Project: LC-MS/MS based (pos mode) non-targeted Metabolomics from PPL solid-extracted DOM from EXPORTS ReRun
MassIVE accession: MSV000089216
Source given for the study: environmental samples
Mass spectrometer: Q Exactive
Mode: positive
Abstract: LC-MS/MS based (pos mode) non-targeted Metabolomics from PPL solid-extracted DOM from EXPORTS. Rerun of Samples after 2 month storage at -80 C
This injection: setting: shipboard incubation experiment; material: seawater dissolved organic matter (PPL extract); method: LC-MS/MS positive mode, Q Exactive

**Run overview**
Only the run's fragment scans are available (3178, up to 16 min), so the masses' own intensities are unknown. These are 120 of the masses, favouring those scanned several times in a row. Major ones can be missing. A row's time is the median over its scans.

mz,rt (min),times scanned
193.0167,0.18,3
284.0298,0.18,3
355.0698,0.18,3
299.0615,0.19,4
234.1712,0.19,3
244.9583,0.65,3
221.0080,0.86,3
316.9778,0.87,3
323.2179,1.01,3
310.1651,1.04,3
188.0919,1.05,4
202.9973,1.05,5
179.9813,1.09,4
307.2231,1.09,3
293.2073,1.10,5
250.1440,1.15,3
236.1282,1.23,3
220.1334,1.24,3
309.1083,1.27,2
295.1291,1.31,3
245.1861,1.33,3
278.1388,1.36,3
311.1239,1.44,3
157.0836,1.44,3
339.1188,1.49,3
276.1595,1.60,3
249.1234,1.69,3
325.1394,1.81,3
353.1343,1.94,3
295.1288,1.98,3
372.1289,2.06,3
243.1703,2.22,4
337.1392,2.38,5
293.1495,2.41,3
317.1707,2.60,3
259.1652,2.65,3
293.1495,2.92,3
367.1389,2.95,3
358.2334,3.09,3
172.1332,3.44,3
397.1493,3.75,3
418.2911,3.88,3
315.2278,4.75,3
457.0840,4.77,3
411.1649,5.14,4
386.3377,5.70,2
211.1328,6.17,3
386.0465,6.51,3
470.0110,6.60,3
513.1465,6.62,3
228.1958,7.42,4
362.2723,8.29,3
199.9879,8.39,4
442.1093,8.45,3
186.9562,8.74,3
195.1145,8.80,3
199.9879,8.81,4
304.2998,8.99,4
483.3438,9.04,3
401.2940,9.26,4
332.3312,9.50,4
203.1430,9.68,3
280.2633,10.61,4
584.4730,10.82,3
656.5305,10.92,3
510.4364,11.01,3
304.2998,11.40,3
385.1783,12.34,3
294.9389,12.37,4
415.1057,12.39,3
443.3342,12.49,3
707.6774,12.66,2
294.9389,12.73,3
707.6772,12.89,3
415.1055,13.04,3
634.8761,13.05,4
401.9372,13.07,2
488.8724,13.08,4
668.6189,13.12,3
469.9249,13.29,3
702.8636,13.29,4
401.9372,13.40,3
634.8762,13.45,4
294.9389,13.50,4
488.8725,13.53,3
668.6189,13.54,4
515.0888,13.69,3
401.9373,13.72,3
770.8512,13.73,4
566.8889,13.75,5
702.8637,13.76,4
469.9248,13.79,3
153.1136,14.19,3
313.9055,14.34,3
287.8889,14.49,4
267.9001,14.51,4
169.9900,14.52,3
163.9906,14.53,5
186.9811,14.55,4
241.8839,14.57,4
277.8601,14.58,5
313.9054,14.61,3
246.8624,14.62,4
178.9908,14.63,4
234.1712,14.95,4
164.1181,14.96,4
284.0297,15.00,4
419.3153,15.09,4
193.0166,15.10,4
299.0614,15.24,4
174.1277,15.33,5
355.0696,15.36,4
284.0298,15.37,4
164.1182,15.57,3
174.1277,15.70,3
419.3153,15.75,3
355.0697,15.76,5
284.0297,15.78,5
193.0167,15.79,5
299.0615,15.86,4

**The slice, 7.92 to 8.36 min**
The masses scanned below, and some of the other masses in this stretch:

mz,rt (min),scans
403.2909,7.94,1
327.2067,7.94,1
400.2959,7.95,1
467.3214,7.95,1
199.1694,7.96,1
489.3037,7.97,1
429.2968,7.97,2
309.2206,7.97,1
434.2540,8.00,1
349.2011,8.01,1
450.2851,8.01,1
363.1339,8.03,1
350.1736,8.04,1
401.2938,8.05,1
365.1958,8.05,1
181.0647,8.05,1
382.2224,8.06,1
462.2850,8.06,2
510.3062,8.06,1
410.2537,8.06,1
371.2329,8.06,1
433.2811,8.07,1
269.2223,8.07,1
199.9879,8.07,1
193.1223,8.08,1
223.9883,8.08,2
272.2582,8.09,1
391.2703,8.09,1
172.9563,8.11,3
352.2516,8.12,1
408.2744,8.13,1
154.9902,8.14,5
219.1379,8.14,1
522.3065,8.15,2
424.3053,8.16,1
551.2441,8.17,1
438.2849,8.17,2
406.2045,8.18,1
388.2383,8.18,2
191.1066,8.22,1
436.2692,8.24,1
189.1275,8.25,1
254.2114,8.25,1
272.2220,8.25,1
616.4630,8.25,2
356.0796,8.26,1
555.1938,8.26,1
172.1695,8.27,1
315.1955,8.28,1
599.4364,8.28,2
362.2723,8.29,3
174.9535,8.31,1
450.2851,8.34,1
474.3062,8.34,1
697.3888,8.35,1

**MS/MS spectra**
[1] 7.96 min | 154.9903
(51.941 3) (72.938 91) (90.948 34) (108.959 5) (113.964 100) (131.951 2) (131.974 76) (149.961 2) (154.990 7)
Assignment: Reads as inorganic or metal-containing ion. Confidence 0.80.

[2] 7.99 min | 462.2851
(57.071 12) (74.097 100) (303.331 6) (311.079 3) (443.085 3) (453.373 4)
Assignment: Tentative composition C26H40NO6+. A better scan would help confirm this. Confidence 0.73.
Peak assignments:
  57.071 = C4H9+

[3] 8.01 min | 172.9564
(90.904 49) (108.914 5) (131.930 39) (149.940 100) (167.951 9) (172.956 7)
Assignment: Reads as inorganic or metal-containing ion. Confidence 0.80.

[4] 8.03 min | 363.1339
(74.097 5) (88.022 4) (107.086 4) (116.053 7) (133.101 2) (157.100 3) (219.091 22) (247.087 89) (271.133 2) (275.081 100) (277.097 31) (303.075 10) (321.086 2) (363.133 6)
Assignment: Tentative composition C21H19N2O4+. Confidence 0.54.
Peak assignments:
  247.087 = C16H11N2O+
  275.081 = C17H11N2O2+ loss of C4H8O2
  277.097 = C17H13N2O2+ loss of C4H6O2
  363.133 = precursor

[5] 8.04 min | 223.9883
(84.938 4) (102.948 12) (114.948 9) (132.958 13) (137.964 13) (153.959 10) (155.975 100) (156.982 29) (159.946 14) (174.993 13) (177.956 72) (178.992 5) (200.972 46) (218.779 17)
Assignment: Reads as inorganic or metal-containing ion. Confidence 0.80.

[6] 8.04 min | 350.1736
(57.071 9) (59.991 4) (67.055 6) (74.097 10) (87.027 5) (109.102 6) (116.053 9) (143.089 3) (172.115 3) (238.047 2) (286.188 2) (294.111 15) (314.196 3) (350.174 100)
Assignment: Mass differences fit C4H8 to 294.111. Small ions: 109.102 C8H13+, 74.097 C4H12N+.

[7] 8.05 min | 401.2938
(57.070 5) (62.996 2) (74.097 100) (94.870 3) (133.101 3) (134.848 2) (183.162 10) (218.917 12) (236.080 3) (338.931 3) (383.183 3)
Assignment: Small ions: 74.097 C4H12N+, 57.070 C4H9+.

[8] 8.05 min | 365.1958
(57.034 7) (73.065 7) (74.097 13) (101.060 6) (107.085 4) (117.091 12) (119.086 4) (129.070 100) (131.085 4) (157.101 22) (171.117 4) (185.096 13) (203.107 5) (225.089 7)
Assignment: C20H29O6+; most likely C20H28O6 as [M+H]+. No structure assigned. Confidence 0.83.
Peak assignments:
  57.034 = C3H5O+
  73.065 = C4H9O+
  101.060 = C5H9O2+
  117.091 = C6H13O2+
  119.086 = C9H11+
  129.070 = C10H9+
  131.085 = C10H11+
  157.101 = C12H13+
  185.096 = C13H13O+
  203.107 = C13H15O2+

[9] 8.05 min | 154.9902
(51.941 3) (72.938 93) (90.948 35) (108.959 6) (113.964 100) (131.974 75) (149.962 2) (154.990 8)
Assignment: Reads as inorganic or metal-containing ion. Confidence 0.80.

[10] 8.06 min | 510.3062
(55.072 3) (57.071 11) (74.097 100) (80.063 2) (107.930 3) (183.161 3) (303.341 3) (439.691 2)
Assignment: Small ions: 74.097 C4H12N+. Ranked ion formulas (unconfirmed): C27H44NO8+, score 0.32.

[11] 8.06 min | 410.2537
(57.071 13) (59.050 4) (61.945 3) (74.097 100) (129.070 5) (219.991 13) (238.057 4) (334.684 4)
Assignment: Tentative composition C22H36NO6+. Confidence 0.60.
Structure candidates for C22H35NO6 [M+H]+, most likely first:
  CCCCNC(=O)C1OC2OC3(CCCCC3)OC2C2OC3(CCCCC3)OC12 0.28
  not listed 0.72
Peak assignments:
  57.071 = C4H9+
  59.050 = C3H7O+
  74.097 = C4H12N+
  129.070 = C10H9+

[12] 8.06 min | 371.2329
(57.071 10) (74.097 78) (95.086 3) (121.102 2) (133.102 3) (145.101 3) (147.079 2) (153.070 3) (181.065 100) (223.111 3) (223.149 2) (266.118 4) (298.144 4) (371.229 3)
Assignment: Tentative composition C22H31N2O3+. Confidence 0.76.
Peak assignments:
  57.071 = C4H9+
  74.097 = C4H12N+
  181.065 = C13H9O+
  371.229 = precursor

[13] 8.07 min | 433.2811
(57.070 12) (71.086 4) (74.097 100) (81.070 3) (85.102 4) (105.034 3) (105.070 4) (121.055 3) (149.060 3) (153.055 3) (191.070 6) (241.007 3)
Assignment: Ranked ion formulas (unconfirmed): C23H37N4O4+, score 0.69. The first would be C23H36N4O4 as [M+H]+. Under C23H37N4O4+: assigned product ions: 191.070 C11H11O3+, 105.070 C8H9+, 85.102 C6H13+, 74.097 C4H12N+, 57.070 C4H9+.

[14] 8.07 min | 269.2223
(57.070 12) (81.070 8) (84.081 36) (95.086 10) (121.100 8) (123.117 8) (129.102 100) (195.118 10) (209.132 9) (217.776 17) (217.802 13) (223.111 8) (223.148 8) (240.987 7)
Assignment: C15H29N2O2+; most likely C15H28N2O2 as [M+H]+. No structure assigned. Confidence 0.80.
Structure candidates, most likely first:
  Caprolactin A, CC(C)CCCCCC(=O)NC1CCCCNC1=O as [M+H]+ 0.09
  Caprolactin B, CCC(C)CCCCC(=O)NC1CCCCNC1=O as [M+H]+ 0.06
  Lys-C9:0, CCCCCCCCC(=O)NC(CCCCN)C(=O)O as [M+H-H2O]+ (in silico) 0.05
  not listed 0.80
Peak assignments:
  57.070 = C4H9+
  81.070 = C6H9+
  84.081 = C5H10N+
  95.086 = C7H11+
  123.117 = C9H15+
  129.102 = C6H13N2O+

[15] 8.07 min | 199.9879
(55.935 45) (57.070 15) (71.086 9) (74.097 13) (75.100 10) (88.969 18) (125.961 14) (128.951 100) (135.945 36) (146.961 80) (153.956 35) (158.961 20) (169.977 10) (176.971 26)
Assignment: Reads as inorganic or metal-containing ion. Confidence 0.80.

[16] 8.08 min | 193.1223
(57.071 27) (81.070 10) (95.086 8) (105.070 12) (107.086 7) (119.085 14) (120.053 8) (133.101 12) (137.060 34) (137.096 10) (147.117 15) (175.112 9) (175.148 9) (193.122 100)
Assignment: C12H17O2+; most likely C12H16O2 as [M+H]+. No structure assigned. Confidence 0.74.
Peak assignments:
  57.071 = C4H9+
  81.070 = C6H9+
  95.086 = C7H11+ loss of C5H6O2
  105.070 = C8H9+ loss of C4H8O2
  107.086 = C8H11+ loss of C4H6O2
  119.085 = C9H11+ loss of C3H6O2
  133.101 = C10H13+ loss of C2H4O2
  137.060 = C8H9O2+ loss of C4H8
  137.096 = C9H13O+ loss of C3H4O
  147.117 = C11H15+ loss of CH2O2
  175.112 = C12H15O+ loss of H2O
  193.122 = precursor

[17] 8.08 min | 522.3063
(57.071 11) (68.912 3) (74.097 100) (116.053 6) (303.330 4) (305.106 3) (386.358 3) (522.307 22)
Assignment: Tentative composition C28H44NO8+. Confidence 0.56.
Peak assignments:
  57.071 = C4H9+
  74.097 = C4H12N+
  522.307 = precursor

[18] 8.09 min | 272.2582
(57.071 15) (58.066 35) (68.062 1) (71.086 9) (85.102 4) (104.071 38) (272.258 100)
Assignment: [M+H]+ of C16H33NO2; probably 2-(Dodecyldimethylammonio)acetate, CCCCCCCCCCCC[N+](C)(C)CC(=O)[O-] or a near isomer. Confidence 0.82.
Peak assignments:
  57.071 = C4H9+
  58.066 = C3H8N+
  71.086 = C5H11+
  85.102 = C6H13+
  104.071 = C4H10NO2+
  272.258 = precursor

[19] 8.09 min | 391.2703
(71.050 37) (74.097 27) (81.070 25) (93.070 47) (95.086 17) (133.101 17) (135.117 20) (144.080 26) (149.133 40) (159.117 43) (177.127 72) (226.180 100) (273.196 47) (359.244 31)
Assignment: Small ions: 149.133 C11H17+, 133.101 C10H13+, 95.086 C7H11+, 93.070 C7H9+, 81.070 C6H9+, 71.050 C4H7O+. Ranked ion formulas (unconfirmed): C21H35N4O3+, score 0.35.

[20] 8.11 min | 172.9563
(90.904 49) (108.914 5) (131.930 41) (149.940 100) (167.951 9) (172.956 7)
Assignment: Reads as inorganic or metal-containing ion. Confidence 0.80.

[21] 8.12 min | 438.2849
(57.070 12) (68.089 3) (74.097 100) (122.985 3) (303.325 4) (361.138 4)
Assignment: Tentative composition C24H40NO6+. A better scan would help confirm this. Confidence 0.84.
Peak assignments:
  57.070 = C4H9+
  74.097 = C4H12N+

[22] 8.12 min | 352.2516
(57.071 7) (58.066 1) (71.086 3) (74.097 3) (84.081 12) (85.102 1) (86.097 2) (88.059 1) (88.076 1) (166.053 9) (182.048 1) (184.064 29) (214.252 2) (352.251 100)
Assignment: Ion formula C17H38NO4S+; adduct and structure open. Confidence 0.99.
Peak assignments:
  57.071 = C4H9+
  58.066 = C3H8N+
  71.086 = C5H11+
  74.097 = C4H12N+
  84.081 = C5H10N+
  85.102 = C6H13+
  86.097 = C5H12N+
  88.076 = C4H10NO+
  166.053 = C5H12NO3S+
  184.064 = C5H14NO4S+
  352.251 = precursor

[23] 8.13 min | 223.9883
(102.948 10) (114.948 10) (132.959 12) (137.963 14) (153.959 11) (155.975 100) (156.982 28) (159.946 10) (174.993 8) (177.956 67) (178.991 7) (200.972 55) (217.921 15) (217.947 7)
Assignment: Reads as inorganic or metal-containing ion. Confidence 0.80.

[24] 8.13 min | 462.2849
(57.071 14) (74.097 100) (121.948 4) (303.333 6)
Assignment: Tentative composition C26H40NO6+. A better scan would help confirm this. Confidence 0.73.
Peak assignments:
  57.071 = C4H9+

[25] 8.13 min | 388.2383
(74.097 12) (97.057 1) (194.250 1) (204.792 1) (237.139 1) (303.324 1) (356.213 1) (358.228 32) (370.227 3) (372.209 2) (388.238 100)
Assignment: Formula only (level 4): C25H29N3O, [M+H]+.
Peak assignments:
  74.097 = C4H12N+
  356.213 = C24H26N3+ loss of CH4O
  358.228 = C24H28N3+ loss of CH2O
  372.209 = C24H26N3O+ loss of CH4
  388.238 = precursor

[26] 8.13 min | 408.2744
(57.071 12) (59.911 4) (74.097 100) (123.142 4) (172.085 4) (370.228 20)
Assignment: Tentative composition C23H38NO5+. Confidence 0.78.
Structure candidates for C23H34O5 [M+NH4]+, most likely first:
  Mevastatin, CCC(C)C(=O)OC1CCC=C2C=CC(C)C(CCC3CC(O)CC(=O)O3)C21 0.13
  not listed 0.87
Peak assignments:
  57.071 = C4H9+
  74.097 = C4H12N+

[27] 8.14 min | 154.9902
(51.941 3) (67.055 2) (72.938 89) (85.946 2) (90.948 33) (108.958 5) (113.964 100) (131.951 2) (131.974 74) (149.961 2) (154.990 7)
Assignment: Reads as inorganic or metal-containing ion. Confidence 0.80.

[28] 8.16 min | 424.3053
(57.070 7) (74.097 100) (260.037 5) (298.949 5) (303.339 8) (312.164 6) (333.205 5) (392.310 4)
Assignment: Tentative composition C24H42NO5+. A better scan would help confirm this. Confidence 0.85.
Peak assignments:
  57.070 = C4H9+
  74.097 = C4H12N+

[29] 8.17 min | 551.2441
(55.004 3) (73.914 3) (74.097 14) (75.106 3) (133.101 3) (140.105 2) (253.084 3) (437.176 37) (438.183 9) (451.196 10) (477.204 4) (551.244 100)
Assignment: Small ions: 133.101 C10H13+, 74.097 C4H12N+.

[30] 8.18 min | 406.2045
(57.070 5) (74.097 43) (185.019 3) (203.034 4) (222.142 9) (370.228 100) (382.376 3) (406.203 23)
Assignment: Mass differences fit HCl to 370.228. Small ions: 57.070 C4H9+.

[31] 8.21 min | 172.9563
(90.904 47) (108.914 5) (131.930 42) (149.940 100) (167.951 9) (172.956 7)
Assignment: Reads as inorganic or metal-containing ion. Confidence 0.80.

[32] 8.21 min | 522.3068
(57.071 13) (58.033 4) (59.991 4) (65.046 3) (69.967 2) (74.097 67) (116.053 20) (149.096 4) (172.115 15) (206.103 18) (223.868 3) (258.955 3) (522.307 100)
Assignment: Tentative composition C28H44NO8+. A better scan would help confirm this. Confidence 0.70.
Peak assignments:
  57.071 = C4H9+
  74.097 = C4H12N+
  149.096 = C10H13O+
  206.103 = C8H16NO5+
  522.307 = precursor

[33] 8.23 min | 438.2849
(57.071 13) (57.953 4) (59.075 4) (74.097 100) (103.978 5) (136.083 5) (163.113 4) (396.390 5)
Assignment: Tentative composition C24H40NO6+. Confidence 0.65.
Peak assignments:
  57.071 = C4H9+
  74.097 = C4H12N+

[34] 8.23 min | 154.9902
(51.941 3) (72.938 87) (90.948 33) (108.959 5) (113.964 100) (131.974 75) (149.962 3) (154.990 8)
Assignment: Reads as inorganic or metal-containing ion. Confidence 0.80.

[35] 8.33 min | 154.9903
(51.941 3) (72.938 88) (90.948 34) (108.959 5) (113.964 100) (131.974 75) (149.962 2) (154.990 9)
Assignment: Reads as inorganic or metal-containing ion. Confidence 0.80.

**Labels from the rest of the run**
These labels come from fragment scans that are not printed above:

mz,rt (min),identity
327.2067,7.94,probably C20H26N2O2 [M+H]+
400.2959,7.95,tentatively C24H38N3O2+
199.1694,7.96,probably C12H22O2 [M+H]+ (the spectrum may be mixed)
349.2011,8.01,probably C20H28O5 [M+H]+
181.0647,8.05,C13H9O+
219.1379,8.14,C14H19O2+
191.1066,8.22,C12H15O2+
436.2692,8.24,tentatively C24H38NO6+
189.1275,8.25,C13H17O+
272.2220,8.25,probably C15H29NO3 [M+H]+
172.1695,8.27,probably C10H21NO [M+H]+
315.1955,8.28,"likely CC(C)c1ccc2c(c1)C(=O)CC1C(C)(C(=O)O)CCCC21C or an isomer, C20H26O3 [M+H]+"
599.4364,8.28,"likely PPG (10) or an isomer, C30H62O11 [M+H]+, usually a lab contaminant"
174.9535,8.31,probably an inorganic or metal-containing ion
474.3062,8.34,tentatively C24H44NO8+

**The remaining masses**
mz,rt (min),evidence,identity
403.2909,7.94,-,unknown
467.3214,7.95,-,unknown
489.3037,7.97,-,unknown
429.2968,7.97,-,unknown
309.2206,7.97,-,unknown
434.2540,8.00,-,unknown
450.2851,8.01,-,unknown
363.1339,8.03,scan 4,tentatively C21H19N2O4+
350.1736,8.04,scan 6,unknown
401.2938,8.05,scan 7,unknown
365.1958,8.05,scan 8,probably C20H28O6 [M+H]+
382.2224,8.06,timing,probably [M+NH4]+ of the molecule that gives 365.1958 (C20H28O6)
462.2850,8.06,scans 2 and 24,tentatively C26H40NO6+
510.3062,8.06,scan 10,unknown
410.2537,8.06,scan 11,tentatively C22H36NO6+
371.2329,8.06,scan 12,tentatively C22H31N2O3+
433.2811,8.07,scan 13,unknown
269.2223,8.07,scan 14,probably C15H28N2O2 [M+H]+
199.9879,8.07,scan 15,probably an inorganic or metal-containing ion
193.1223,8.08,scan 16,probably C12H16O2 [M+H]+
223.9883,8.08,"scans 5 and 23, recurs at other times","probably an inorganic or metal-containing ion (perhaps background, or a peak's tail)"
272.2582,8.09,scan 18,"likely 2-(Dodecyldimethylammonio)acetate or an isomer, C16H33NO2 [M+H]+, usually a lab contaminant"
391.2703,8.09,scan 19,unknown
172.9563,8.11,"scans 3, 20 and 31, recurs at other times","probably an inorganic or metal-containing ion (perhaps background, or a peak's tail)"
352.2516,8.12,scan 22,C17H38NO4S+
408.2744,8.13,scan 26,tentatively C23H38NO5+
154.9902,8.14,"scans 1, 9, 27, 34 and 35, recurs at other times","probably an inorganic or metal-containing ion (perhaps background, or a peak's tail)"
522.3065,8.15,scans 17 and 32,tentatively C28H44NO8+
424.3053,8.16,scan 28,tentatively C24H42NO5+
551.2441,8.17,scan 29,unknown
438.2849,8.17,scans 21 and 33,tentatively C24H40NO6+
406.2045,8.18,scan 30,unknown
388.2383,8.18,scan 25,probably C25H29N3O [M+H]+
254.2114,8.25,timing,probably [M+H-H2O]+ of the molecule that gives 272.2220 (C15H29NO3)
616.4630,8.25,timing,"probably [M+NH4]+ of the molecule that gives 599.4364 (likely PPG (10) or an isomer), usually a lab contaminant"
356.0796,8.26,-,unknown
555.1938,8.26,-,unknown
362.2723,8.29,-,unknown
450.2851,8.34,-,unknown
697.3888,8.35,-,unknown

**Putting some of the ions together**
- At 8.05 min, 2 masses probably come from one molecule, C20H28O6: 365.1958 [M+H]+ and 382.2224 [M+NH4]+.
- At 8.25 min, 2 masses probably come from one molecule, C15H29NO3: 272.2220 [M+H]+ and 254.2114 [M+H-H2O]+.
- At 8.28 min, 2 masses probably come from one molecule, likely PPG (10) or an isomer (C30H62O11), usually a lab contaminant: 599.4364 [M+H]+ and 616.4630 [M+NH4]+.